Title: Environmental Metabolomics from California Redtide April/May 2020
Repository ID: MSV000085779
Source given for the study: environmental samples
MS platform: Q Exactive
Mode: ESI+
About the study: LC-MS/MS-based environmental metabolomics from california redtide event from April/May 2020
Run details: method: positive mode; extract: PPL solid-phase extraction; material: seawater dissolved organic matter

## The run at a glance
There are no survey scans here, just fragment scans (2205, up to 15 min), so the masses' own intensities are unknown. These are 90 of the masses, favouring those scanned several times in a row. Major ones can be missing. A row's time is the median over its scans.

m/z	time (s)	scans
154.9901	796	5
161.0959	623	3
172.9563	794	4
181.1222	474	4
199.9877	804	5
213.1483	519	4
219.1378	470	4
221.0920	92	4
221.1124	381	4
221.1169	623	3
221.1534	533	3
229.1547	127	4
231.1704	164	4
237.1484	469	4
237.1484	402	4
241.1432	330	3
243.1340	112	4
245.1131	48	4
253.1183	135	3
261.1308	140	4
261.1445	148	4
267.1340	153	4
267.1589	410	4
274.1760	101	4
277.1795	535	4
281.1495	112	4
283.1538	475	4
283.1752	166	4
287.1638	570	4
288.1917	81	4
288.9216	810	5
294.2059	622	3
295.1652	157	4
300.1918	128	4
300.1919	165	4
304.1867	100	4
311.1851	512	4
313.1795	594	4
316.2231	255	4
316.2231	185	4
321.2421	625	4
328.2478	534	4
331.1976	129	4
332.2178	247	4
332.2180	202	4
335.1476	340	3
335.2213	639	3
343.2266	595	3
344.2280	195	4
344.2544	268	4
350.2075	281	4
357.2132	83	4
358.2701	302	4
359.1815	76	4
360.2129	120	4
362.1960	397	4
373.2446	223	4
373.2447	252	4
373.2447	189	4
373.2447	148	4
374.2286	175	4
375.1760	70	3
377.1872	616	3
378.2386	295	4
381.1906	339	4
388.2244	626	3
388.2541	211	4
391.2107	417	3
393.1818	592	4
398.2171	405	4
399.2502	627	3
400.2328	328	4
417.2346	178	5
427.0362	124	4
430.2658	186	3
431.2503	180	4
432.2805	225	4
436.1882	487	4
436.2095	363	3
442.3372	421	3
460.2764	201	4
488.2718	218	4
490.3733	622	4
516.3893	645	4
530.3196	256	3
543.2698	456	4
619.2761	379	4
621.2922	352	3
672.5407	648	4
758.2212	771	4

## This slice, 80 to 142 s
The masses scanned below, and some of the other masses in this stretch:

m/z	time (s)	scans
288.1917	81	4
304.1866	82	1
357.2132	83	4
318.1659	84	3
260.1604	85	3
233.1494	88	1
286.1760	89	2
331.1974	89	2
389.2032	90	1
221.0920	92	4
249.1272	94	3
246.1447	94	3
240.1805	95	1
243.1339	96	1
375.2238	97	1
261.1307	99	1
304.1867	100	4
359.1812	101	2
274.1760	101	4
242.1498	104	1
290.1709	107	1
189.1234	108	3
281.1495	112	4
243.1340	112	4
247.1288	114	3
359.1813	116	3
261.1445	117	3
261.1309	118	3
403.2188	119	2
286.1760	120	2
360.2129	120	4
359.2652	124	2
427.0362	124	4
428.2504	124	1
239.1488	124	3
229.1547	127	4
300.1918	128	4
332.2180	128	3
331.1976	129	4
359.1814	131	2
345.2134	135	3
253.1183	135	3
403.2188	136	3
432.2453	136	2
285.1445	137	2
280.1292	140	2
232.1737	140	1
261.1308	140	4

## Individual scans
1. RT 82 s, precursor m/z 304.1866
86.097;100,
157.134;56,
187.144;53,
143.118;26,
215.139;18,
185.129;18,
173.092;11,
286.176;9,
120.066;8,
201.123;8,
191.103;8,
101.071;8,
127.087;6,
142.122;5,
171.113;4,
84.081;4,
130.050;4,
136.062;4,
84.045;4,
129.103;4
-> Likely formula C13H25N3O5 ([M+H]+, ion C13H26N3O5+). Likely class: Polypeptides.
Peak formulas, by exact mass: m/z 286.176 C13H24N3O4+ (H2O lost); m/z 215.139 C10H19N2O3+ (C3H7NO2 lost); m/z 201.123 C9H17N2O3+; m/z 191.103 C7H15N2O4+; m/z 187.144 C9H19N2O2+; m/z 185.129 C9H17N2O2+; m/z 173.092 C7H13N2O3+; m/z 171.113 C8H15N2O2+; m/z 157.134 C8H17N2O+; m/z 143.118 C7H15N2O+; m/z 142.122 C8H16NO+; m/z 130.050 C5H8NO3+; m/z 127.087 C6H11N2O+; m/z 120.066 C4H10NO3+; m/z 101.071 C4H9N2O+; m/z 86.097 C5H12N+; m/z 84.081 C5H10N+
Ranked candidates for C13H25N3O5 [M+H]+: Leu-Ala-Thr, CC(C)CC(N)C(=O)NC(C)C(=O)NC(C(=O)O)C(C)O: 0.11; something else: 0.89

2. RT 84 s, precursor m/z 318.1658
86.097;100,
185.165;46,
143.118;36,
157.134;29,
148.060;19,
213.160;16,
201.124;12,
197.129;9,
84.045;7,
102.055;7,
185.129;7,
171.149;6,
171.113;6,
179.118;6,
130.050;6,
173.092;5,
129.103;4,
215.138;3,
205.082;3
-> Likely formula C13H23N3O6 ([M+H]+, ion C13H24N3O6+). Likely class: Polypeptides.
Peak formulas, by exact mass: m/z 213.160 C11H21N2O2+; m/z 201.124 C9H17N2O3+; m/z 197.129 C10H17N2O2+; m/z 185.165 C10H21N2O+; m/z 185.129 C9H17N2O2+; m/z 179.118 C10H15N2O+; m/z 173.092 C7H13N2O3+; m/z 171.149 C9H19N2O+; m/z 171.113 C8H15N2O2+; m/z 157.134 C8H17N2O+; m/z 148.060 C5H10NO4+; m/z 143.118 C7H15N2O+; m/z 130.050 C5H8NO3+; m/z 102.055 C4H8NO2+; m/z 86.097 C5H12N+; m/z 84.045 C4H6NO+

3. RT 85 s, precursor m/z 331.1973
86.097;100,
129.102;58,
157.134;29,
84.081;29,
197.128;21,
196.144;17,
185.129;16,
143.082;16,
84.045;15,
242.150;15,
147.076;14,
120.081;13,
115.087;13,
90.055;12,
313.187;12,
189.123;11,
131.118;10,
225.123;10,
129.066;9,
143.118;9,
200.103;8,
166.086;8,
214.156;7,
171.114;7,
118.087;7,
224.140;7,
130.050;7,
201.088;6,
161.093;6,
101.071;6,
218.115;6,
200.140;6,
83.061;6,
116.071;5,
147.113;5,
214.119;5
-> Likely formula C14H26N4O5 ([M+H]+, ion C14H27N4O5+).
Peak formulas, by exact mass: m/z 313.187 C14H25N4O4+ (H2O lost); m/z 242.150 C11H20N3O3+ (C3H7NO2 lost); m/z 225.123 C11H17N2O3+; m/z 224.140 C11H18N3O2+; m/z 218.115 C8H16N3O4+; m/z 214.156 C10H20N3O2+; m/z 214.119 C9H16N3O3+; m/z 201.088 C8H13N2O4+; m/z 200.140 C9H18N3O2+; m/z 200.103 C8H14N3O3+; m/z 197.128 C10H17N2O2+; m/z 196.144 C10H18N3O+; m/z 189.123 C8H17N2O3+; m/z 185.129 C9H17N2O2+; m/z 171.114 C8H15N2O2+; m/z 166.086 C9H12NO2+; m/z 161.093 C6H13N2O3+; m/z 157.134 C8H17N2O+; m/z 147.113 C6H15N2O2+; m/z 147.076 C5H11N2O3+; m/z 143.118 C7H15N2O+; m/z 143.082 C6H11N2O2+; m/z 131.118 C6H15N2O+; m/z 130.050 C5H8NO3+; m/z 129.102 C6H13N2O+; m/z 129.066 C5H9N2O2+; m/z 120.081 C8H10N+; m/z 118.087 C5H12NO2+; m/z 116.071 C5H10NO2+; m/z 115.087 C5H11N2O+; m/z 101.071 C4H9N2O+; m/z 90.055 C3H8NO2+; m/z 86.097 C5H12N+; m/z 84.081 C5H10N+; m/z 84.045 C4H6NO+; m/z 83.061 C4H7N2+

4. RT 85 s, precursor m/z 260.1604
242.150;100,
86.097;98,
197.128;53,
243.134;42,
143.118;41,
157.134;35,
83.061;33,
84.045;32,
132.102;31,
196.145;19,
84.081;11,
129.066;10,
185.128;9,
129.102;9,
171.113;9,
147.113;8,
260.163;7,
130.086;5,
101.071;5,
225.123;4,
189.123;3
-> Likely formula C11H21N3O4 ([M+H]+, ion C11H22N3O4+).
Peak formulas, by exact mass: m/z 260.163 C11H22N3O4+ precursor; m/z 243.134 C11H19N2O4+ (NH3 lost); m/z 242.150 C11H20N3O3+ (H2O lost); m/z 225.123 C11H17N2O3+ (H2O + NH3 lost); m/z 197.128 C10H17N2O2+ (CH5NO2 lost); m/z 196.145 C10H18N3O+ (CH2O2 + H2O lost); m/z 185.128 C9H17N2O2+ (C2H5NO2 lost); m/z 171.113 C8H15N2O2+ (C3H7NO2 lost); m/z 157.134 C8H17N2O+; m/z 147.113 C6H15N2O2+; m/z 143.118 C7H15N2O+; m/z 132.102 C6H14NO2+; m/z 130.086 C6H12NO2+; m/z 129.102 C6H13N2O+; m/z 129.066 C5H9N2O2+; m/z 101.071 C4H9N2O+; m/z 86.097 C5H12N+; m/z 84.081 C5H10N+; m/z 84.045 C4H6NO+; m/z 83.061 C4H7N2+
Ranked candidates for C11H21N3O4 [M+H]+: Gln-Ile, CCC(C)C(NC(=O)C(N)CCC(N)=O)C(=O)O: 0.10; Gln-Leu, CC(C)CC(NC(=O)C(N)CCC(N)=O)C(=O)O: 0.06; something else: 0.84

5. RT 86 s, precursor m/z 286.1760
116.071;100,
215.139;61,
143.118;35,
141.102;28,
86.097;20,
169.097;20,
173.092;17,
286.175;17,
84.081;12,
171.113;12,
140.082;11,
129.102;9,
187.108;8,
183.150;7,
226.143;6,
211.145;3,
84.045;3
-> Likely formula C13H23N3O4 ([M+H]+, ion C13H24N3O4+).
Peak formulas, by exact mass: m/z 286.175 C13H24N3O4+ precursor; m/z 226.143 C12H20NO3+ (CH4N2O lost); m/z 215.139 C10H19N2O3+ (C3H5NO lost); m/z 187.108 C8H15N2O3+ (C5H9NO lost); m/z 183.150 C10H19N2O+; m/z 173.092 C7H13N2O3+; m/z 171.113 C8H15N2O2+; m/z 169.097 C8H13N2O2+; m/z 143.118 C7H15N2O+; m/z 141.102 C7H13N2O+; m/z 140.082 C6H10N3O+; m/z 129.102 C6H13N2O+; m/z 116.071 C5H10NO2+; m/z 86.097 C5H12N+; m/z 84.081 C5H10N+
Ranked candidates for C13H23N3O4 [M+H]+: CC(C)CC(N)C(=O)NCC(=O)N1CCCC1C(=O)O: 0.21; Ile-Gly-Pro, CCC(C)C(N)C(=O)NCC(=O)N1CCCC1C(=O)O: 0.05; something else: 0.74

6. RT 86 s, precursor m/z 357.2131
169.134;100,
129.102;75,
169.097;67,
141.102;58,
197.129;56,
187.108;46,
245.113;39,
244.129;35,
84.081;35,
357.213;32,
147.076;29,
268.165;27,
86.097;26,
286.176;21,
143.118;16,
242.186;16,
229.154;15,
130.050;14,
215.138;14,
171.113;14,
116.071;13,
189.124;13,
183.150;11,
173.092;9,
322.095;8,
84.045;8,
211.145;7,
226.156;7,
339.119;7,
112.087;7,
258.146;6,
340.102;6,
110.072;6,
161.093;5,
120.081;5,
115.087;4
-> Likely formula C16H28N4O5 ([M+H]+, ion C16H29N4O5+).
Peak formulas, by exact mass: m/z 357.213 C16H29N4O5+ precursor; m/z 286.176 C13H24N3O4+ (C3H5NO lost); m/z 268.165 C13H22N3O3+ (C3H7NO2 lost); m/z 258.146 C11H20N3O4+ (C5H9NO lost); m/z 245.113 C10H17N2O5+; m/z 244.129 C10H18N3O4+; m/z 242.186 C12H24N3O2+; m/z 229.154 C11H21N2O3+; m/z 226.156 C11H20N3O2+; m/z 211.145 C11H19N2O2+; m/z 197.129 C10H17N2O2+; m/z 189.124 C8H17N2O3+; m/z 187.108 C8H15N2O3+; m/z 183.150 C10H19N2O+; m/z 173.092 C7H13N2O3+; m/z 171.113 C8H15N2O2+; m/z 169.134 C9H17N2O+; m/z 169.097 C8H13N2O2+; m/z 161.093 C6H13N2O3+; m/z 147.076 C5H11N2O3+; m/z 143.118 C7H15N2O+; m/z 141.102 C7H13N2O+; m/z 130.050 C5H8NO3+; m/z 129.102 C6H13N2O+; m/z 120.081 C8H10N+; m/z 116.071 C5H10NO2+; m/z 115.087 C5H11N2O+; m/z 112.087 C5H10N3+; m/z 110.072 C5H8N3+; m/z 86.097 C5H12N+; m/z 84.081 C5H10N+; m/z 84.045 C4H6NO+

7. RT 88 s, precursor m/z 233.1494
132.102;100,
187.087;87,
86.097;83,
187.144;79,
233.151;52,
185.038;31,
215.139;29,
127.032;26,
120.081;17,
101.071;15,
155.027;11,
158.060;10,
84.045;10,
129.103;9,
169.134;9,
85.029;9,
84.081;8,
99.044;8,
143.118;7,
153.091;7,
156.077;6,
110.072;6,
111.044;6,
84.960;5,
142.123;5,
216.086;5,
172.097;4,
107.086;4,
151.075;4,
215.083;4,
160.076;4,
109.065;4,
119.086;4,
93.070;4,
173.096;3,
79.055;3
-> Likely formula C10H20N2O4 ([M+H]+, ion C10H21N2O4+). Likely class: Carboxylic acids and derivatives.
Peak formulas, by exact mass: m/z 233.151 C10H21N2O4+ precursor; m/z 215.139 C10H19N2O3+ (H2O lost); m/z 187.144 C9H19N2O2+ (CH2O2 lost); m/z 172.097 C8H14NO3+ (C2H7NO lost); m/z 169.134 C9H17N2O+ (CH2O2 + H2O lost); m/z 153.091 C9H13O2+; m/z 151.075 C9H11O2+; m/z 143.118 C7H15N2O+ (C3H6O3 lost); m/z 142.123 C8H16NO+ (C2H5NO3 lost); m/z 132.102 C6H14NO2+; m/z 129.103 C6H13N2O+; m/z 120.081 C8H10N+; m/z 111.044 C6H7O2+; m/z 109.065 C7H9O+; m/z 107.086 C8H11+; m/z 101.071 C4H9N2O+; m/z 99.044 C5H7O2+; m/z 86.097 C5H12N+; m/z 85.029 C4H5O2+; m/z 84.081 C5H10N+; m/z 84.045 C4H6NO+
Ranked candidates for C10H20N2O4 [M+H]+: Threonylleucine, CC(C)CC(NC(=O)C(N)C(C)O)C(=O)O: 0.06; Thr-Ile, CCC(C)C(NC(=O)C(N)C(C)O)C(=O)O: 0.04; something else: 0.90

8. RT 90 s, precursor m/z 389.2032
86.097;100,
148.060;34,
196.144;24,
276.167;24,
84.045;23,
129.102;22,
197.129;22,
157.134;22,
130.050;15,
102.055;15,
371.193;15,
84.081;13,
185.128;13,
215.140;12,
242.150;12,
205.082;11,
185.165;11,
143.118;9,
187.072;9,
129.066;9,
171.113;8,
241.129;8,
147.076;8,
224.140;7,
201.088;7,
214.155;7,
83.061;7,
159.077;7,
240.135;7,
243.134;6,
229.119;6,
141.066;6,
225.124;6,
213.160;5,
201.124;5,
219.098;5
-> Likely formula C16H28N4O7 ([M+H]+, ion C16H29N4O7+). Likely class: Polypeptides.
Peak formulas, by exact mass: m/z 371.193 C16H27N4O6+ (H2O lost); m/z 243.134 C11H19N2O4+; m/z 242.150 C11H20N3O3+; m/z 240.135 C11H18N3O3+; m/z 229.119 C10H17N2O4+; m/z 225.124 C11H17N2O3+; m/z 224.140 C11H18N3O2+; m/z 219.098 C8H15N2O5+; m/z 215.140 C10H19N2O3+; m/z 214.155 C10H20N3O2+; m/z 213.160 C11H21N2O2+; m/z 205.082 C7H13N2O5+; m/z 201.124 C9H17N2O3+; m/z 201.088 C8H13N2O4+; m/z 197.129 C10H17N2O2+; m/z 196.144 C10H18N3O+; m/z 187.072 C7H11N2O4+; m/z 185.165 C10H21N2O+; m/z 185.128 C9H17N2O2+; m/z 171.113 C8H15N2O2+; m/z 159.077 C6H11N2O3+; m/z 157.134 C8H17N2O+; m/z 148.060 C5H10NO4+; m/z 147.076 C5H11N2O3+; m/z 143.118 C7H15N2O+; m/z 141.066 C6H9N2O2+; m/z 130.050 C5H8NO3+; m/z 129.102 C6H13N2O+; m/z 129.066 C5H9N2O2+; m/z 102.055 C4H8NO2+; m/z 86.097 C5H12N+; m/z 84.081 C5H10N+; m/z 84.045 C4H6NO+; m/z 83.061 C4H7N2+

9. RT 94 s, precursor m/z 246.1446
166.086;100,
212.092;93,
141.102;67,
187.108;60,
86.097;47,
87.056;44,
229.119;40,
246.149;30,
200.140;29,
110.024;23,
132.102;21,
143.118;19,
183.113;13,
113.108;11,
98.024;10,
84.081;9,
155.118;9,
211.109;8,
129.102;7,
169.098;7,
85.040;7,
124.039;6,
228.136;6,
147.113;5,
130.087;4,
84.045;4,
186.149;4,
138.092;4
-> Likely formula C10H19N3O4 ([M+H]+, ion C10H20N3O4+). Likely class: Carboxylic acids and derivatives.
Peak formulas, by exact mass: m/z 229.119 C10H17N2O4+ (NH3 lost); m/z 200.140 C9H18N3O2+ (CH2O2 lost); m/z 187.108 C8H15N2O3+ (C2H5NO lost); m/z 183.113 C9H15N2O2+ (CH5NO2 lost); m/z 169.098 C8H13N2O2+ (C2H7NO2 lost); m/z 166.086 C9H12NO2+; m/z 155.118 C8H15N2O+ (C2H5NO3 lost); m/z 147.113 C6H15N2O2+ (C4H5NO2 lost); m/z 143.118 C7H15N2O+; m/z 141.102 C7H13N2O+; m/z 132.102 C6H14NO2+; m/z 130.087 C6H12NO2+; m/z 129.102 C6H13N2O+; m/z 124.039 C6H6NO2+; m/z 113.108 C6H13N2+; m/z 110.024 C5H4NO2+; m/z 98.024 C4H4NO2+; m/z 87.056 C3H7N2O+; m/z 86.097 C5H12N+; m/z 85.040 C3H5N2O+; m/z 84.081 C5H10N+; m/z 84.045 C4H6NO+
Ranked candidates for C10H19N3O4 [M+H]+: Asparaginyl-Isoleucine, CCC(C)C(NC(=O)C(N)CC(N)=O)C(=O)O: 0.18; Asn-Leu, CC(C)CC(NC(=O)C(N)CC(N)=O)C(=O)O: 0.04; something else: 0.78

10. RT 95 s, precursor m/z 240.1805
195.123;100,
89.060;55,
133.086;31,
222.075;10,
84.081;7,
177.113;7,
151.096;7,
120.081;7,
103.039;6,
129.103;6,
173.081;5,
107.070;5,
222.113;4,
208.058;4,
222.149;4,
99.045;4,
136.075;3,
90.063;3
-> Likely formula C10H22O5 ([M+NH4]+, ion C10H26NO5+). Likely class: Organooxygen compounds.
Peak formulas, by exact mass: m/z 195.123 C8H19O5+ (C2H7N lost); m/z 177.113 C8H17O4+; m/z 151.096 C6H15O4+ (C4H11NO lost); m/z 107.070 C4H11O3+; m/z 103.039 C4H7O3+; m/z 89.060 C4H9O2+
Ranked candidates for C10H22O5 [M+NH4]+: 3,6,9,12-Tetraoxatetradecan-1-ol, CCOCCOCCOCCOCCO: 0.43; something else: 0.57

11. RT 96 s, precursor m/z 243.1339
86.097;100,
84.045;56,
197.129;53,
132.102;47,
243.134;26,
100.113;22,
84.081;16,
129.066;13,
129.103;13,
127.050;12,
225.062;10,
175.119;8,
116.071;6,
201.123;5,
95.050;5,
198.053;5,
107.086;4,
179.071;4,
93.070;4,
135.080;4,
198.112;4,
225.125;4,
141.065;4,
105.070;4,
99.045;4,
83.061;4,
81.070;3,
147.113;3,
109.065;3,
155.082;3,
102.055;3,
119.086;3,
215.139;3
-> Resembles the [M+H]+ spectrum of Pyroglutamylvaline (CC(C)C(NC(=O)C1CCC(=O)N1)C(=O)O, m/z 229.1183); the precursor differs by +CH2. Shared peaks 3, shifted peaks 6. That gives C11H18N2O4 ([M+H]+). Treat the relationship as a lead only.
Peak formulas, by exact mass: m/z 243.134 C11H19N2O4+ precursor; m/z 197.129 C10H17N2O2+ (CH2O2 lost); m/z 132.102 C6H14NO2+; m/z 129.066 C5H9N2O2+; m/z 119.086 C9H11+; m/z 116.071 C5H10NO2+; m/z 100.113 C6H14N+; m/z 86.097 C5H12N+; m/z 84.081 C5H10N+; m/z 84.045 C4H6NO+

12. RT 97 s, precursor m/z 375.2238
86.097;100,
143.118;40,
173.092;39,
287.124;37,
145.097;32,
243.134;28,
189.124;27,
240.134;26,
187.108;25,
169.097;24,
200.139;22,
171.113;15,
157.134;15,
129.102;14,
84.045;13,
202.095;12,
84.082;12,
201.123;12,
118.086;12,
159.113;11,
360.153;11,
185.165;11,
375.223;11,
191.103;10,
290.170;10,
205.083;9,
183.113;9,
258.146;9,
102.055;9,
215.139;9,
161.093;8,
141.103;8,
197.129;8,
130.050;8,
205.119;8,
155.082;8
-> Likely formula C16H30N4O6 ([M+H]+, ion C16H31N4O6+). Likely class: Polypeptides.
Peak formulas, by exact mass: m/z 375.223 C16H31N4O6+ precursor; m/z 287.124 C12H19N2O6+ (C4H12N2 lost); m/z 258.146 C11H20N3O4+; m/z 243.134 C11H19N2O4+; m/z 240.134 C11H18N3O3+; m/z 215.139 C10H19N2O3+; m/z 205.119 C8H17N2O4+; m/z 205.083 C7H13N2O5+; m/z 201.123 C9H17N2O3+; m/z 200.139 C9H18N3O2+; m/z 197.129 C10H17N2O2+; m/z 191.103 C7H15N2O4+; m/z 189.124 C8H17N2O3+; m/z 187.108 C8H15N2O3+; m/z 185.165 C10H21N2O+; m/z 183.113 C9H15N2O2+; m/z 173.092 C7H13N2O3+; m/z 171.113 C8H15N2O2+; m/z 169.097 C8H13N2O2+; m/z 161.093 C6H13N2O3+; m/z 159.113 C7H15N2O2+; m/z 157.134 C8H17N2O+; m/z 155.082 C7H11N2O2+; m/z 145.097 C6H13N2O2+; m/z 143.118 C7H15N2O+; m/z 141.103 C7H13N2O+; m/z 130.050 C5H8NO3+; m/z 129.102 C6H13N2O+; m/z 118.086 C5H12NO2+; m/z 102.055 C4H8NO2+; m/z 86.097 C5H12N+; m/z 84.082 C5H10N+; m/z 84.045 C4H6NO+

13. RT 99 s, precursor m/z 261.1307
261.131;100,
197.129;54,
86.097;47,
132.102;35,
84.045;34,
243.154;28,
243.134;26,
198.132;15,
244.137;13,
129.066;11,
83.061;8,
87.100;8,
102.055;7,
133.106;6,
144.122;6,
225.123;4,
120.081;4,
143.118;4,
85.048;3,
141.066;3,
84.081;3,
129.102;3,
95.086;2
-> Low-mass fragments fit 143.118 C7H15N2O+, 141.066 C6H9N2O2+, 132.102 C6H14NO2+, 129.066 C5H9N2O2+, 120.081 C8H10N+, 102.055 C4H8NO2+.

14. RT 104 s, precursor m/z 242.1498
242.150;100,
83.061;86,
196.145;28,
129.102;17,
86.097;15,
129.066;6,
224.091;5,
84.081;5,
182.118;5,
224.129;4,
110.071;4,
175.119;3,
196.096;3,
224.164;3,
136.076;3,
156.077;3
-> Ion formula C11H20N3O3+; adduct and structure open. Likely class: Carboxylic acids and derivatives.
Peak formulas, by exact mass: m/z 242.150 C11H20N3O3+ precursor; m/z 196.145 C10H18N3O+ (CH2O2 lost); m/z 182.118 C10H16NO2+ (CH4N2O lost); m/z 129.102 C6H13N2O+; m/z 129.066 C5H9N2O2+; m/z 110.071 C5H8N3+; m/z 86.097 C5H12N+; m/z 84.081 C5H10N+; m/z 83.061 C4H7N2+

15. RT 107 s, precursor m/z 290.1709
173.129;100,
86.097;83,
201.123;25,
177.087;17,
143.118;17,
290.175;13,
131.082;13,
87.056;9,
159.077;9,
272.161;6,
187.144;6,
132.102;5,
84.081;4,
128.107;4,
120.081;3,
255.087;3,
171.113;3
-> Likely formula C12H23N3O5 ([M+H]+, ion C12H24N3O5+).
Peak formulas, by exact mass: m/z 272.161 C12H22N3O4+ (H2O lost); m/z 201.123 C9H17N2O3+ (C3H7NO2 lost); m/z 187.144 C9H19N2O2+; m/z 177.087 C6H13N2O4+; m/z 173.129 C8H17N2O2+; m/z 159.077 C6H11N2O3+; m/z 143.118 C7H15N2O+; m/z 132.102 C6H14NO2+; m/z 131.082 C5H11N2O2+; m/z 128.107 C7H14NO+; m/z 87.056 C3H7N2O+; m/z 86.097 C5H12N+; m/z 84.081 C5H10N+
Ranked candidates for C12H23N3O5 [M+H]+: Leu-Ser-Ala, CC(C)CC(N)C(=O)NC(CO)C(=O)NC(C)C(=O)O: 0.08; Ser-Leu-Ala, CC(C)CC(NC(=O)C(N)CO)C(=O)NC(C)C(=O)O: 0.07; Gly-Leu-Thr, CC(C)CC(NC(=O)CN)C(=O)NC(C(=O)O)C(C)O: 0.06; something else: 0.79

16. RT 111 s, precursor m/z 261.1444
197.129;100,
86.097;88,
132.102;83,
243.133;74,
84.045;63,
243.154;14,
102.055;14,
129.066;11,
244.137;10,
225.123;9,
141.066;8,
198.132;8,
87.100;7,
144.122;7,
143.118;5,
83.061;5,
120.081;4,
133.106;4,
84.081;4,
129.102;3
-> Likely formula C11H20N2O5 ([M+H]+, ion C11H21N2O5+). Likely class: Carboxylic acids and derivatives.
Peak formulas, by exact mass: m/z 225.123 C11H17N2O3+ (2 H2O lost); m/z 197.129 C10H17N2O2+ (CH2O2 + H2O lost); m/z 143.118 C7H15N2O+; m/z 141.066 C6H9N2O2+; m/z 132.102 C6H14NO2+; m/z 129.066 C5H9N2O2+; m/z 120.081 C8H10N+; m/z 102.055 C4H8NO2+; m/z 86.097 C5H12N+; m/z 84.045 C4H6NO+; m/z 83.061 C4H7N2+
Ranked candidates for C11H20N2O5 [M+H]+: glutamylisoleucine, CCC(C)C(NC(=O)C(N)CCC(=O)O)C(=O)O: 0.43; Glu-Leu, CC(C)CC(NC(=O)C(N)CCC(=O)O)C(=O)O: 0.03; gamma-Glu-Ile, CCC(C)C(NC(=O)CCC(N)C(=O)O)C(=O)O: 0.03; something else: 0.51

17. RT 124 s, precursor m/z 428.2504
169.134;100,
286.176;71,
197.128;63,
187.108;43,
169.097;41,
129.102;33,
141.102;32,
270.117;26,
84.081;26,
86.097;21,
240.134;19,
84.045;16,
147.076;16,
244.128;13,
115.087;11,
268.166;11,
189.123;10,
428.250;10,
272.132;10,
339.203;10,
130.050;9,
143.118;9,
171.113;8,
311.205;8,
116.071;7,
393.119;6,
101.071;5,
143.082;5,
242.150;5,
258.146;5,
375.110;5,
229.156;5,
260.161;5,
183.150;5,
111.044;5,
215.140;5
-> Low-mass fragments fit 171.113 C8H15N2O2+, 169.134 C9H17N2O+, 169.097 C8H13N2O2+, 147.076 C5H11N2O3+, 143.118 C7H15N2O+, 143.082 C6H11N2O2+, 141.102 C7H13N2O+, 130.050 C5H8NO3+, 129.102 C6H13N2O+, 116.071 C5H10NO2+, 115.087 C5H11N2O+, 101.071 C4H9N2O+, 86.097 C5H12N+, 84.081 C5H10N+, 84.045 C4H6NO+. Tentative formulas, best first: C19H34N5O6+, score 0.29.

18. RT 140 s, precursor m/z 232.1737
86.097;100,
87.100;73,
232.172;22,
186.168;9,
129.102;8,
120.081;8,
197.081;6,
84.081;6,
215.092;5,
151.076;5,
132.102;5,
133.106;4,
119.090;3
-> [M+H]+ of C11H22N2O3; probably H-Ile-Val-OH, CCC(C)C(N)C(=O)NC(C(=O)O)C(C)C or a near isomer. The selected precursor is its M+1 isotope peak.

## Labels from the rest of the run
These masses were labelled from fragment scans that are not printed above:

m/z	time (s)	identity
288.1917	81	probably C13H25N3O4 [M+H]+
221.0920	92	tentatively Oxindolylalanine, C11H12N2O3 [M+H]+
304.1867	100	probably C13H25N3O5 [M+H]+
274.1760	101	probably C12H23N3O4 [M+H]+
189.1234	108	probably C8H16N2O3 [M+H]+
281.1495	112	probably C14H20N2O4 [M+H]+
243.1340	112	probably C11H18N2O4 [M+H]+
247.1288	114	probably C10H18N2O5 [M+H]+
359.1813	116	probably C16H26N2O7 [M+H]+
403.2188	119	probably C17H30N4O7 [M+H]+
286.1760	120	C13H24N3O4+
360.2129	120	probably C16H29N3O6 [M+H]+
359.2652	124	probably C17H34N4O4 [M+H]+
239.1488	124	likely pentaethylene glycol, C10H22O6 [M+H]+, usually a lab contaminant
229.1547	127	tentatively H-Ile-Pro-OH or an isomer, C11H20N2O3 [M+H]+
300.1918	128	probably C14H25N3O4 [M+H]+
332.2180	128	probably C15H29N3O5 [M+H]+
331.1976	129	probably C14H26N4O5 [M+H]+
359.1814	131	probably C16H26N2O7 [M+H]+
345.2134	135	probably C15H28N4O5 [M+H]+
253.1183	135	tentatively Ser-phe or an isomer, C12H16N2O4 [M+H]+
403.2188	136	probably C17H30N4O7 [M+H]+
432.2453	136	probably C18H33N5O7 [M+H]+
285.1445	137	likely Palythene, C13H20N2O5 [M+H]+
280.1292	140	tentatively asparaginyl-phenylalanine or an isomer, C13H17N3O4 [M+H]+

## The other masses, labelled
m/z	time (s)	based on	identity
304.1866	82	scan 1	probably C13H25N3O5 [M+H]+
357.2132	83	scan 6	probably C16H28N4O5 [M+H]+
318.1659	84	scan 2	probably C13H23N3O6 [M+H]+
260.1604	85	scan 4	probably C11H21N3O4 [M+H]+
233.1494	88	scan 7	probably C10H20N2O4 [M+H]+
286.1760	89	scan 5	probably C13H23N3O4 [M+H]+
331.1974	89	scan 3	probably C14H26N4O5 [M+H]+
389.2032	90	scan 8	probably C16H28N4O7 [M+H]+
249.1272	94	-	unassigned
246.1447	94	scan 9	probably C10H19N3O4 [M+H]+
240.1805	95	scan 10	probably C10H22O5 [M+NH4]+
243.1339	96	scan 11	probably C11H18N2O4 [M+H]+
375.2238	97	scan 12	probably C16H30N4O6 [M+H]+
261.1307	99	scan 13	unassigned
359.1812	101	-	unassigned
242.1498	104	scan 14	C11H20N3O3+
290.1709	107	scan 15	probably C12H23N3O5 [M+H]+
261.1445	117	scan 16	probably C11H20N2O5 [M+H]+
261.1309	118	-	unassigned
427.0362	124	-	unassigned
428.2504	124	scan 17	unassigned
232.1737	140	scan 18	perhaps an isotope peak of C11H23N2O3+
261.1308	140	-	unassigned